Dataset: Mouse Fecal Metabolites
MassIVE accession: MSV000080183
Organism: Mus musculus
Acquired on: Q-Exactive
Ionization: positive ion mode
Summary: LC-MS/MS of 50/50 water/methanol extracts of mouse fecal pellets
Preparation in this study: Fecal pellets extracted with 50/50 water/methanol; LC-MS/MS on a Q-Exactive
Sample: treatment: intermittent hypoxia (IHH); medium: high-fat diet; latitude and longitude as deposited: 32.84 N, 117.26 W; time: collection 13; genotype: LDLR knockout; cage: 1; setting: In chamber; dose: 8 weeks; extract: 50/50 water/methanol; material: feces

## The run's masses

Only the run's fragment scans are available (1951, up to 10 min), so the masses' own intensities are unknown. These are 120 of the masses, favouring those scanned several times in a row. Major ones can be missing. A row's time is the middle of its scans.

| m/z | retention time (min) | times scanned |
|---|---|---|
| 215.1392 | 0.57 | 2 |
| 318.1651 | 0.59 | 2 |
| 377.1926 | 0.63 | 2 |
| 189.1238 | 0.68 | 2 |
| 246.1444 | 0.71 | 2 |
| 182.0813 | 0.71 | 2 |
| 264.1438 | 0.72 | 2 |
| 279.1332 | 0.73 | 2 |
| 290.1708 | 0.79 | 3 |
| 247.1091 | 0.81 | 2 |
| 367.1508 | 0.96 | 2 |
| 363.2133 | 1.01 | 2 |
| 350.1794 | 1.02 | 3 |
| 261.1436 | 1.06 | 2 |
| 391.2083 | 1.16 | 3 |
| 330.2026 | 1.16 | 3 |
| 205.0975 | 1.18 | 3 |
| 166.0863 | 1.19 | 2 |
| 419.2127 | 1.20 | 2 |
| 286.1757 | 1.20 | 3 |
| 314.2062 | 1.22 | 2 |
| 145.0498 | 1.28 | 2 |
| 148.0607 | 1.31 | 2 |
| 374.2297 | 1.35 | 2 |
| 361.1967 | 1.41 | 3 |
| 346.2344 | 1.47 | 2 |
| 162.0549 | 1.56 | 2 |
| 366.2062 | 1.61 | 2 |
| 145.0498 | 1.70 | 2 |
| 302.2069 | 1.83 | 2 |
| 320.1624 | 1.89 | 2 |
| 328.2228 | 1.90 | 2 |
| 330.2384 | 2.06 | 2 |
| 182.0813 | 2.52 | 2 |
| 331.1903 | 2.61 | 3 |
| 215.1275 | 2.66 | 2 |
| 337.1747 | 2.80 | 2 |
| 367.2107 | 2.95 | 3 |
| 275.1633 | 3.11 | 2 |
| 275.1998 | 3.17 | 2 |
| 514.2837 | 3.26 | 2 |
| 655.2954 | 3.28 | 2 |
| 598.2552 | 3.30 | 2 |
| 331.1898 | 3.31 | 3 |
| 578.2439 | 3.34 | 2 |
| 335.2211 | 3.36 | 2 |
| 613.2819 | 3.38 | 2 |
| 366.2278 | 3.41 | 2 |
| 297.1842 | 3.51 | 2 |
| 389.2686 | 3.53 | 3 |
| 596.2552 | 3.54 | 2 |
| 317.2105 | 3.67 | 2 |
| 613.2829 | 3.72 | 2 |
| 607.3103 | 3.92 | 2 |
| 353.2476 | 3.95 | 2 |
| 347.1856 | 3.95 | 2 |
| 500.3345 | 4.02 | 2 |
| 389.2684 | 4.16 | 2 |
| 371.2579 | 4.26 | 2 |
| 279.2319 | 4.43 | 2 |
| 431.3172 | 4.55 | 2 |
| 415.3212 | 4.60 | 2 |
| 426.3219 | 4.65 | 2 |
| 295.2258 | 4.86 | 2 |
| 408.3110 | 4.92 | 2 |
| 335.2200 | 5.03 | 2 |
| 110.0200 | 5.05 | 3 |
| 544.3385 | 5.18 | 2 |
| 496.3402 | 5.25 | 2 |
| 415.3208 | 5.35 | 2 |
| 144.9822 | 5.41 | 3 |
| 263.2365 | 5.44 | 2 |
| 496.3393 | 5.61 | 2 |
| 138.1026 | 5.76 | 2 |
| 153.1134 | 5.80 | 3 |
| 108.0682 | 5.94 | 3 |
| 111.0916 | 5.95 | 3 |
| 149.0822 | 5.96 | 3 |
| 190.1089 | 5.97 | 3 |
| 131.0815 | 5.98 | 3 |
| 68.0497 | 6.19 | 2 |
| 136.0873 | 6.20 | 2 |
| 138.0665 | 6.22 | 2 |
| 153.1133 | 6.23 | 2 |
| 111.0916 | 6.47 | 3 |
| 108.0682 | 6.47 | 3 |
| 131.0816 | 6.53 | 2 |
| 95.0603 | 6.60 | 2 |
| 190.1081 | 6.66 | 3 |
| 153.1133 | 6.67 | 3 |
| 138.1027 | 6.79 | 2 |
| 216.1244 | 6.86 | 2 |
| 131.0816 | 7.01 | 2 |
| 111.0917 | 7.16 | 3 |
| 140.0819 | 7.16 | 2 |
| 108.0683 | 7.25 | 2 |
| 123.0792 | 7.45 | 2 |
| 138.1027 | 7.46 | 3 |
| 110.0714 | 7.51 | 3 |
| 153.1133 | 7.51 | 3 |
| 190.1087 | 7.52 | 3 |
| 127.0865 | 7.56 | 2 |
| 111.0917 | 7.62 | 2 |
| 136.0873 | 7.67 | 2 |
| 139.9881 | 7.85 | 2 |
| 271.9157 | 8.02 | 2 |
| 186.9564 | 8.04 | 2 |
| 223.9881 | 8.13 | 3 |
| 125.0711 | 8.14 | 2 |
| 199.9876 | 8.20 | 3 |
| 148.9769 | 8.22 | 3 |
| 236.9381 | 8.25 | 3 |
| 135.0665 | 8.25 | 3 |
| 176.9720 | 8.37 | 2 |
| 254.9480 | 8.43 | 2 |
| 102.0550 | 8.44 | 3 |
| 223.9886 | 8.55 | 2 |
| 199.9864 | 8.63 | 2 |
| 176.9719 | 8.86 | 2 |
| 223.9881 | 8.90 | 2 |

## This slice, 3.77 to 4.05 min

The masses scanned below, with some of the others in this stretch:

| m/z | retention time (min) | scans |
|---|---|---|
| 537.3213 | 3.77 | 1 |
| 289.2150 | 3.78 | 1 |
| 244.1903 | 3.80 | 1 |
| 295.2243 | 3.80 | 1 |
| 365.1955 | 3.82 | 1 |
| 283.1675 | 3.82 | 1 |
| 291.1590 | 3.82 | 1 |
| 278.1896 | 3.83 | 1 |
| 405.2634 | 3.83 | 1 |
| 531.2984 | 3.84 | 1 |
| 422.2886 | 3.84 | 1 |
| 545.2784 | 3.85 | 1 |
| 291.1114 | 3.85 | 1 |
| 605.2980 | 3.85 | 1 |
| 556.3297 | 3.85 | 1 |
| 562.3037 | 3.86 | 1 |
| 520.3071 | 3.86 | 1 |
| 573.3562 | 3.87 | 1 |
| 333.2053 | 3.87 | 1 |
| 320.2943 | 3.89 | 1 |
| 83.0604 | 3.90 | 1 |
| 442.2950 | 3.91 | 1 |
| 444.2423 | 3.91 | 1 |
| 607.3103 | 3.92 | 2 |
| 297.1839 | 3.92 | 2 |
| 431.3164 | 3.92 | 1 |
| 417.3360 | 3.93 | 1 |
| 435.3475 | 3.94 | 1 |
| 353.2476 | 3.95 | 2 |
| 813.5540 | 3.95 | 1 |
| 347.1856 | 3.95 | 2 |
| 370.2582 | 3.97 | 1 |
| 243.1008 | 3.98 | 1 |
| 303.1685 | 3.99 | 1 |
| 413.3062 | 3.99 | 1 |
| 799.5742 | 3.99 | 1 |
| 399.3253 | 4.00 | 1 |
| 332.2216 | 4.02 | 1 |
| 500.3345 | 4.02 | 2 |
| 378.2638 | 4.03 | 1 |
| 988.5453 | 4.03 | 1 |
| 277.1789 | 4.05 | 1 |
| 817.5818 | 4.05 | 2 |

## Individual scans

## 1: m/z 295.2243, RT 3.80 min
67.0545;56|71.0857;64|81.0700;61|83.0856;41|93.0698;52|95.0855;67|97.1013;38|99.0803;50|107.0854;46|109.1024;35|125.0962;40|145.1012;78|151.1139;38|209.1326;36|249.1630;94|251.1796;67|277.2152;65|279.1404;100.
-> Best ion formula, uncertain: C18H31O3+.
Peak assignments: 277.2152 = C18H29O2+ (H2O lost) | 145.1012 = C11H13+ | 125.0962 = C8H13O+ (C10H18O2 lost) | 109.1024 = C8H13+ (C10H18O3 lost) | 107.0854 = C8H11+ (C10H20O3 lost) | 99.0803 = C6H11O+ (C12H20O2 lost) | 97.1013 = C7H13+ (C11H18O3 lost) | 95.0855 = C7H11+ | 93.0698 = C7H9+ | 83.0856 = C6H11+ | 81.0700 = C6H9+ | 71.0857 = C5H11+ | 67.0545 = C5H7+

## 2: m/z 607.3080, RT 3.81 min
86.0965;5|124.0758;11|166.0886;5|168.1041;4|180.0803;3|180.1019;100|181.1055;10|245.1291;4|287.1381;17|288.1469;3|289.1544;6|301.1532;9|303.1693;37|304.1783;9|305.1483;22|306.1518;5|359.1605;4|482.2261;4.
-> Best ion formula, uncertain: C33H43N4O7+. Class: Tetrapyrroles and derivatives.
Peak assignments: 359.1605 = C19H23N2O5+ | 305.1483 = C16H21N2O4+ | 303.1693 = C17H23N2O3+ | 301.1532 = C17H21N2O3+ | 289.1544 = C16H21N2O3+ | 287.1381 = C16H19N2O3+ | 180.1019 = C10H14NO2+ | 124.0758 = C7H10NO+ | 86.0965 = C5H12N+

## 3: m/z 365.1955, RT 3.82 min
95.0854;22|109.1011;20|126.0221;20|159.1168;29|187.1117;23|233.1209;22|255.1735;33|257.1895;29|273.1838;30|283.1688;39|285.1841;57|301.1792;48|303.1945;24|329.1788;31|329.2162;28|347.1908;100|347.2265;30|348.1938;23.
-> Ion C20H29O6+, likely [M+H]+ of C20H28O6; structure open.
Peak assignments: 303.1945 = C19H27O3+ (CH2O3 lost) | 301.1792 = C19H25O3+ (CH2O2 + H2O lost) | 285.1841 = C19H25O2+ (CH4O4 lost) | 283.1688 = C19H23O2+ | 273.1838 = C18H25O2+ (C2H4O4 lost) | 257.1895 = C18H25O+ (C2H4O5 lost) | 255.1735 = C18H23O+ (C2H6O5 lost) | 187.1117 = C13H15O+ (C7H14O5 lost) | 159.1168 = C12H15+ | 109.1011 = C8H13+ | 95.0854 = C7H11+

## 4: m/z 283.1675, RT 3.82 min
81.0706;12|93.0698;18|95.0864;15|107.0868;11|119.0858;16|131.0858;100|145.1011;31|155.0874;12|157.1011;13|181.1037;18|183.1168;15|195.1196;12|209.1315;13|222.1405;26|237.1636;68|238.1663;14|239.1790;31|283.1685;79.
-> Ion C19H23O2+, likely [M+H]+ of C19H22O2; structure open.
Peak assignments: 283.1685 = C19H23O2+ precursor | 239.1790 = C18H23+ (CO2 lost) | 237.1636 = C18H21+ (CH2O2 lost) | 222.1405 = C17H18+• | 209.1315 = C16H17+ (C3H6O2 lost) | 183.1168 = C14H15+ (C5H8O2 lost) | 157.1011 = C12H13+ (C7H10O2 lost) | 145.1011 = C11H13+ (C8H10O2 lost) | 131.0858 = C10H11+ (C9H12O2 lost) | 119.0858 = C9H11+ (C10H12O2 lost) | 107.0868 = C8H11+ (C11H12O2 lost) | 95.0864 = C7H11+ (C12H12O2 lost) | 93.0698 = C7H9+ (C12H14O2 lost) | 81.0706 = C6H9+

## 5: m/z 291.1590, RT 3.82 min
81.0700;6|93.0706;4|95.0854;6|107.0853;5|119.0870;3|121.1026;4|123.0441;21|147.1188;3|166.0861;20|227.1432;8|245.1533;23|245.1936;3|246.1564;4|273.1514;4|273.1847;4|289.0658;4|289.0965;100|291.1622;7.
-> Composition C17H23O4+; not identified further. This scan alone may not settle the call.

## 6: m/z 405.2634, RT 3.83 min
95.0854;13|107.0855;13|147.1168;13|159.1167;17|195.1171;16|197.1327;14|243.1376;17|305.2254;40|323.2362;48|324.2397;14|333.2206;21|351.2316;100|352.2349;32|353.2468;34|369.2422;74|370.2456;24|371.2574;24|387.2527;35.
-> Tentative: 3a-7,12-diketo-cholanic-acid (C24H36O5, [M+H]+), CC(CCC(=O)O)C1CCC2C3C(=O)CC4CC(O)CCC4(C)C3CC(=O)C12C, or a close isomer. (Steroids and steroid derivatives).
Peak assignments: 387.2527 = C24H35O4+ (H2O lost) | 369.2422 = C24H33O3+ (2 H2O lost) | 351.2316 = C24H31O2+ (3 H2O lost) | 323.2362 = C23H31O+ | 305.2254 = C23H29+ | 243.1376 = C16H19O2+ (C8H18O3 lost) | 197.1327 = C15H17+ | 195.1171 = C15H15+ | 159.1167 = C12H15+ | 147.1168 = C11H15+ | 107.0855 = C8H11+ | 95.0854 = C7H11+

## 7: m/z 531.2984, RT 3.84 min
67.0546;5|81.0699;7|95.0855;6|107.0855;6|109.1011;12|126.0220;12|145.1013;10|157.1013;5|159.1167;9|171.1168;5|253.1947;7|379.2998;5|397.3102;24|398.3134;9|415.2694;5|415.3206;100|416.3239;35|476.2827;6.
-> Ion C27H47O8S+, likely [M+H]+ of C27H46O8S; structure open.

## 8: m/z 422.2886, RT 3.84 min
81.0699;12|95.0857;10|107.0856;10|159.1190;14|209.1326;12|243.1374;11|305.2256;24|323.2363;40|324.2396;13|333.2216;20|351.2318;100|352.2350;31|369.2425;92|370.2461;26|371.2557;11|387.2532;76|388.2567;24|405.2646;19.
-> Comes out with scan 6, and the two masses fit one molecule, C24H36O5, as [M+H]+ there and [M+NH4]+ here. [M+NH4]+ of C24H36O5; a weak lead is 3a-7,12-diketo-cholanic-acid, CC(CCC(=O)O)C1CCC2C3C(=O)CC4CC(O)CCC4(C)C3CC(=O)C12C or something close to it. Class: Steroids and steroid derivatives.
Structure candidates for C24H36O5 [M+NH4]+, most likely first: 3a-7,12-diketo-cholanic-acid, CC(CCC(=O)O)C1CCC2C3C(=O)CC4CC(O)CCC4(C)C3CC(=O)C12C 34% | 3alpha-Hydroxy-1,7-dioxo-5beta-cholan-24-oic Acid, CC(CCC(=O)O)C1CCC2C3C(=O)CC4CC(O)CC(=O)C4(C)C3CCC12C 5% | CC(CCC(=O)O)C1CCC2C3CC(=O)C4CC(=O)CCC4(C)C3CC(O)C12C 3% | something else 58%
Peak assignments: 405.2646 = C24H37O5+ (NH3 lost) | 387.2532 = C24H35O4+ (H2O + NH3 lost) | 369.2425 = C24H33O3+ (2 H2O + NH3 lost) | 351.2318 = C24H31O2+ | 333.2216 = C24H29O+ | 323.2363 = C23H31O+ | 305.2256 = C23H29+ | 209.1326 = C16H17+ | 107.0856 = C8H11+ | 95.0857 = C7H11+ | 81.0699 = C6H9+

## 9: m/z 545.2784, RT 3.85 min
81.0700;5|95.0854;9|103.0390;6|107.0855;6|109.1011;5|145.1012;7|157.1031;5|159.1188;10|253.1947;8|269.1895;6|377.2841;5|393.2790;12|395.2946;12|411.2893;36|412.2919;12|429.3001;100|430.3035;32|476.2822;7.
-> Small ions: 145.1012 C11H13+, 107.0855 C8H11+, 103.0390 C4H7O3+, 95.0854 C7H11+, 81.0700 C6H9+.

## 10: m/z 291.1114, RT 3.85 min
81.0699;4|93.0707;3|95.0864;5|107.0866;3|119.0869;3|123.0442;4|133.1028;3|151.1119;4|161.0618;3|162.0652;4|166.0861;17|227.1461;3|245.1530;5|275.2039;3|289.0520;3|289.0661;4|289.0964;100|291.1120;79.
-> Formula candidates: C10H19N4O4S+ 0.08.

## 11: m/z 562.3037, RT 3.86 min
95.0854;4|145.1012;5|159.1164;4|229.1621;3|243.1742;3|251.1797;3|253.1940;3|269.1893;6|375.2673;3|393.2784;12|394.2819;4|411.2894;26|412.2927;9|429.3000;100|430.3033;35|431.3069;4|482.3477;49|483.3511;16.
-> Best ion formula, uncertain: C27H48NO9S+.

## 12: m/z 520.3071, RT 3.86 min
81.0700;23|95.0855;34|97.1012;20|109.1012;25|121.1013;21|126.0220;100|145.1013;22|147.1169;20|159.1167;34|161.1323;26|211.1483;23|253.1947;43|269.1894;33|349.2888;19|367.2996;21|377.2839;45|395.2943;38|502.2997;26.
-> Best ion formula, uncertain: C25H46NO10+. The call may need more than this one scan.
Peak assignments: 502.2997 = C25H44NO9+ (H2O lost) | 269.1894 = C19H25O+ | 253.1947 = C19H25+ | 211.1483 = C16H19+ | 161.1323 = C12H17+ | 159.1167 = C12H15+ | 147.1169 = C11H15+ | 145.1013 = C11H13+ | 121.1013 = C9H13+ | 109.1012 = C8H13+ | 97.1012 = C7H13+ | 95.0855 = C7H11+ | 81.0700 = C6H9+

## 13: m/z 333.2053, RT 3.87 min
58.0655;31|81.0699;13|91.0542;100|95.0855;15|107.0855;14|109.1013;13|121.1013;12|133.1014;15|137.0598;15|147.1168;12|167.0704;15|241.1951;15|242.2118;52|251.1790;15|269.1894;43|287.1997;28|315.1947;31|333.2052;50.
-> Ion C20H29O4+, likely [M+H]+ of C20H28O4; structure open.
Peak assignments: 333.2052 = C20H29O4+ precursor | 315.1947 = C20H27O3+ (H2O lost) | 287.1997 = C19H27O2+ (CH2O2 lost) | 269.1894 = C19H25O+ (CH2O2 + H2O lost) | 251.1790 = C19H23+ | 241.1951 = C18H25+ (C2H4O4 lost) | 167.0704 = C9H11O3+ (C11H18O lost) | 147.1168 = C11H15+ (C9H14O4 lost) | 137.0598 = C8H9O2+ (C12H20O2 lost) | 133.1014 = C10H13+ | 121.1013 = C9H13+ | 109.1013 = C8H13+ | 107.0855 = C8H11+ | 95.0855 = C7H11+ | 91.0542 = C7H7+ | 81.0699 = C6H9+

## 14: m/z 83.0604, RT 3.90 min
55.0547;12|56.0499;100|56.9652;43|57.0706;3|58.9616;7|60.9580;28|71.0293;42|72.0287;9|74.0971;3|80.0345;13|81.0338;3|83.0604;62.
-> Composition C4H7N2+; not identified further. This scan alone may not settle the call.

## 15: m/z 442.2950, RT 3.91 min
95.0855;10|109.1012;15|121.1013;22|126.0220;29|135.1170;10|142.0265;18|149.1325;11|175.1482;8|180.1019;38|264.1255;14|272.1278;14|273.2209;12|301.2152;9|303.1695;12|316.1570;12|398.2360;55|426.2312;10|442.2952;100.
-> Small ions: 149.1325 C11H17+, 135.1170 C10H15+, 121.1013 C9H13+, 109.1012 C8H13+, 95.0855 C7H11+.

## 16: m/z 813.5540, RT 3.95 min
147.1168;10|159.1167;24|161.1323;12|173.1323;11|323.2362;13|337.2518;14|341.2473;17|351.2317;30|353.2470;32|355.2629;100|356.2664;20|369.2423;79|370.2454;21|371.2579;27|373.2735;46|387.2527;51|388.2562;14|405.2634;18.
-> Best ion formula, uncertain: C48H77O10+. Class: Steroids and steroid derivatives.
Peak assignments: 405.2634 = C24H37O5+ | 387.2527 = C24H35O4+ | 373.2735 = C24H37O3+ | 371.2579 = C24H35O3+ | 369.2423 = C24H33O3+ | 355.2629 = C24H35O2+ | 353.2470 = C24H33O2+ | 351.2317 = C24H31O2+ | 341.2473 = C23H33O2+ | 337.2518 = C24H33O+ | 323.2362 = C23H31O+ | 173.1323 = C13H17+ | 161.1323 = C12H17+ | 159.1167 = C12H15+ | 147.1168 = C11H15+

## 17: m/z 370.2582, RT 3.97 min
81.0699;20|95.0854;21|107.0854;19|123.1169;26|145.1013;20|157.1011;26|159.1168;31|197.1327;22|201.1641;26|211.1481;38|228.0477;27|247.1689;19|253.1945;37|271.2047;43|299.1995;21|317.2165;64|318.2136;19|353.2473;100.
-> Ion C20H36NO5+, likely [M+NH4]+ of C20H32O5; structure open.
Peak assignments: 299.1995 = C20H27O2+ | 271.2047 = C19H27O+ | 253.1945 = C19H25+ | 201.1641 = C15H21+ | 197.1327 = C15H17+ | 159.1168 = C12H15+ | 157.1011 = C12H13+ | 145.1013 = C11H13+ | 123.1169 = C9H15+ | 107.0854 = C8H11+ | 95.0854 = C7H11+ | 81.0699 = C6H9+

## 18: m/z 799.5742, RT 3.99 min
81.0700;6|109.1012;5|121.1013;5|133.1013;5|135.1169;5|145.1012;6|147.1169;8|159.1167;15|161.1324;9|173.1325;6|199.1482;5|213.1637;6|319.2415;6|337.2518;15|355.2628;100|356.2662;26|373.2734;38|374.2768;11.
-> Best ion formula, uncertain: C48H79O9+. This ion alone may not settle the call.
Peak assignments: 373.2734 = C24H37O3+ | 355.2628 = C24H35O2+ | 337.2518 = C24H33O+ | 319.2415 = C24H31+ | 213.1637 = C16H21+ | 199.1482 = C15H19+ | 173.1325 = C13H17+ | 161.1324 = C12H17+ | 159.1167 = C12H15+ | 147.1169 = C11H15+ | 145.1012 = C11H13+ | 135.1169 = C10H15+ | 133.1013 = C10H13+ | 121.1013 = C9H13+ | 109.1012 = C8H13+ | 81.0700 = C6H9+

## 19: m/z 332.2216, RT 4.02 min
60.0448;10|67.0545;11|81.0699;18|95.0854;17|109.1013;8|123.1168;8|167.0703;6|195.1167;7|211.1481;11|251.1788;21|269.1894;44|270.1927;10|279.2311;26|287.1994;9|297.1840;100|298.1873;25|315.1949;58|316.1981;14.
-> Ion C20H30NO3+, likely [M+NH4]+ of C20H26O3; structure open.
Peak assignments: 315.1949 = C20H27O3+ (NH3 lost) | 297.1840 = C20H25O2+ (H2O + NH3 lost) | 287.1994 = C19H27O2+ (CH3NO lost) | 269.1894 = C19H25O+ (CH5NO2 lost) | 251.1788 = C19H23+ | 211.1481 = C16H19+ (C4H11NO3 lost) | 167.0703 = C9H11O3+ (C11H19N lost) | 123.1168 = C9H15+ | 109.1013 = C8H13+ | 95.0854 = C7H11+ | 81.0699 = C6H9+ | 67.0545 = C5H7+

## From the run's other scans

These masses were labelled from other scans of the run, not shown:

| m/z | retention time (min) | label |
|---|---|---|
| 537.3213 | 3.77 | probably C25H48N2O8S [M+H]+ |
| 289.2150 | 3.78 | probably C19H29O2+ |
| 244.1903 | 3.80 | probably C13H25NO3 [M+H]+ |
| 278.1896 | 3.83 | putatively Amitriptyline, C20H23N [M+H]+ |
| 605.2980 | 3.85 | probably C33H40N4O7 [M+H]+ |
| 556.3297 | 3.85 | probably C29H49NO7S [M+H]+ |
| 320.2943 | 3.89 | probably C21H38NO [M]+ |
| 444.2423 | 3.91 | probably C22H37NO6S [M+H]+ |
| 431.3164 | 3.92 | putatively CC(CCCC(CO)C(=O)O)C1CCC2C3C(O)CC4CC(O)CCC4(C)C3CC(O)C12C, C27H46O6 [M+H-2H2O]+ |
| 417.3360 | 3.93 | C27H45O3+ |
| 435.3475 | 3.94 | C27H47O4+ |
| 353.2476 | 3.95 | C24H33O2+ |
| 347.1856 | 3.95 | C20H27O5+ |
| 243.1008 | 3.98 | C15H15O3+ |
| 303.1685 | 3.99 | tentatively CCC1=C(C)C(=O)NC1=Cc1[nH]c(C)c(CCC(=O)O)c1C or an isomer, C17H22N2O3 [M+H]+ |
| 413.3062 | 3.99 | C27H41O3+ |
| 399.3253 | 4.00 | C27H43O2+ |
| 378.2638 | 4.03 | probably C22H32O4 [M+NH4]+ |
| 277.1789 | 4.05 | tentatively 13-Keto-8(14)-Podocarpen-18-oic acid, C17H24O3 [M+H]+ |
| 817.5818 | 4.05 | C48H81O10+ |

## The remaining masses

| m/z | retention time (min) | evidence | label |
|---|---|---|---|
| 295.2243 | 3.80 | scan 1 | tentatively C18H31O3+ |
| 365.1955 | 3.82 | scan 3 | probably C20H28O6 [M+H]+ |
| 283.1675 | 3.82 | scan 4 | probably C19H22O2 [M+H]+ |
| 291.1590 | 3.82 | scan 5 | probably C17H23O4+ |
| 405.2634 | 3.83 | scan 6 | tentatively 3a-7,12-diketo-cholanic-acid or an isomer, C24H36O5 [M+H]+ |
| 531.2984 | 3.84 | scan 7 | probably C27H46O8S [M+H]+ |
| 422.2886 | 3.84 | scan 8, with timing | probably [M+NH4]+ of the molecule that gives 405.2634 (tentatively 3a-7,12-diketo-cholanic-acid or an isomer) |
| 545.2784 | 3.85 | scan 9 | not assigned |
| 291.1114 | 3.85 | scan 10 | not assigned |
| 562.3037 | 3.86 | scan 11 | tentatively C27H48NO9S+ |
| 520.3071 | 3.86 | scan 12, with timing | tentatively C25H46NO10+, though it may just be [M+H-2H2O]+ of the molecule that gives 556.3297 (C29H49NO7S) |
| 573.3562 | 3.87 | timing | probably [M+NH4]+ of the molecule that gives 556.3297 (C29H49NO7S) |
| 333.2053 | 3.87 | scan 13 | probably C20H28O4 [M+H]+ |
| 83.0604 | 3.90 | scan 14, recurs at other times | probably C4H7N2+ (perhaps background, or a peak's tail) |
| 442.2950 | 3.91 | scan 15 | not assigned |
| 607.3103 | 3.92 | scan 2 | tentatively C33H43N4O7+ |
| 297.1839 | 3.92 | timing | probably [M+H-2H2O]+ of the molecule that gives 333.2053 (C20H28O4) |
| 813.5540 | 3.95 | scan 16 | tentatively C48H77O10+ |
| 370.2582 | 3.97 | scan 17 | probably C20H32O5 [M+NH4]+ |
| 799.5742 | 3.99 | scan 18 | tentatively C48H79O9+ |
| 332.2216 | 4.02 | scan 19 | probably C20H26O3 [M+NH4]+ |
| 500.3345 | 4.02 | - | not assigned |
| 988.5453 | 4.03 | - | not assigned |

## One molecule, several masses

- At 3.83 min, 2 masses probably come from one molecule, tentatively 3a-7,12-diketo-cholanic-acid or an isomer (C24H36O5): 405.2634 [M+H]+ and 422.2886 [M+NH4]+.
- At 3.85 min, 2 masses probably come from one molecule, C29H49NO7S: 556.3297 [M+H]+ and 573.3562 [M+NH4]+.
- At 3.87 min, 2 masses probably come from one molecule, C20H28O4: 333.2053 [M+H]+ and 297.1839 [M+H-2H2O]+.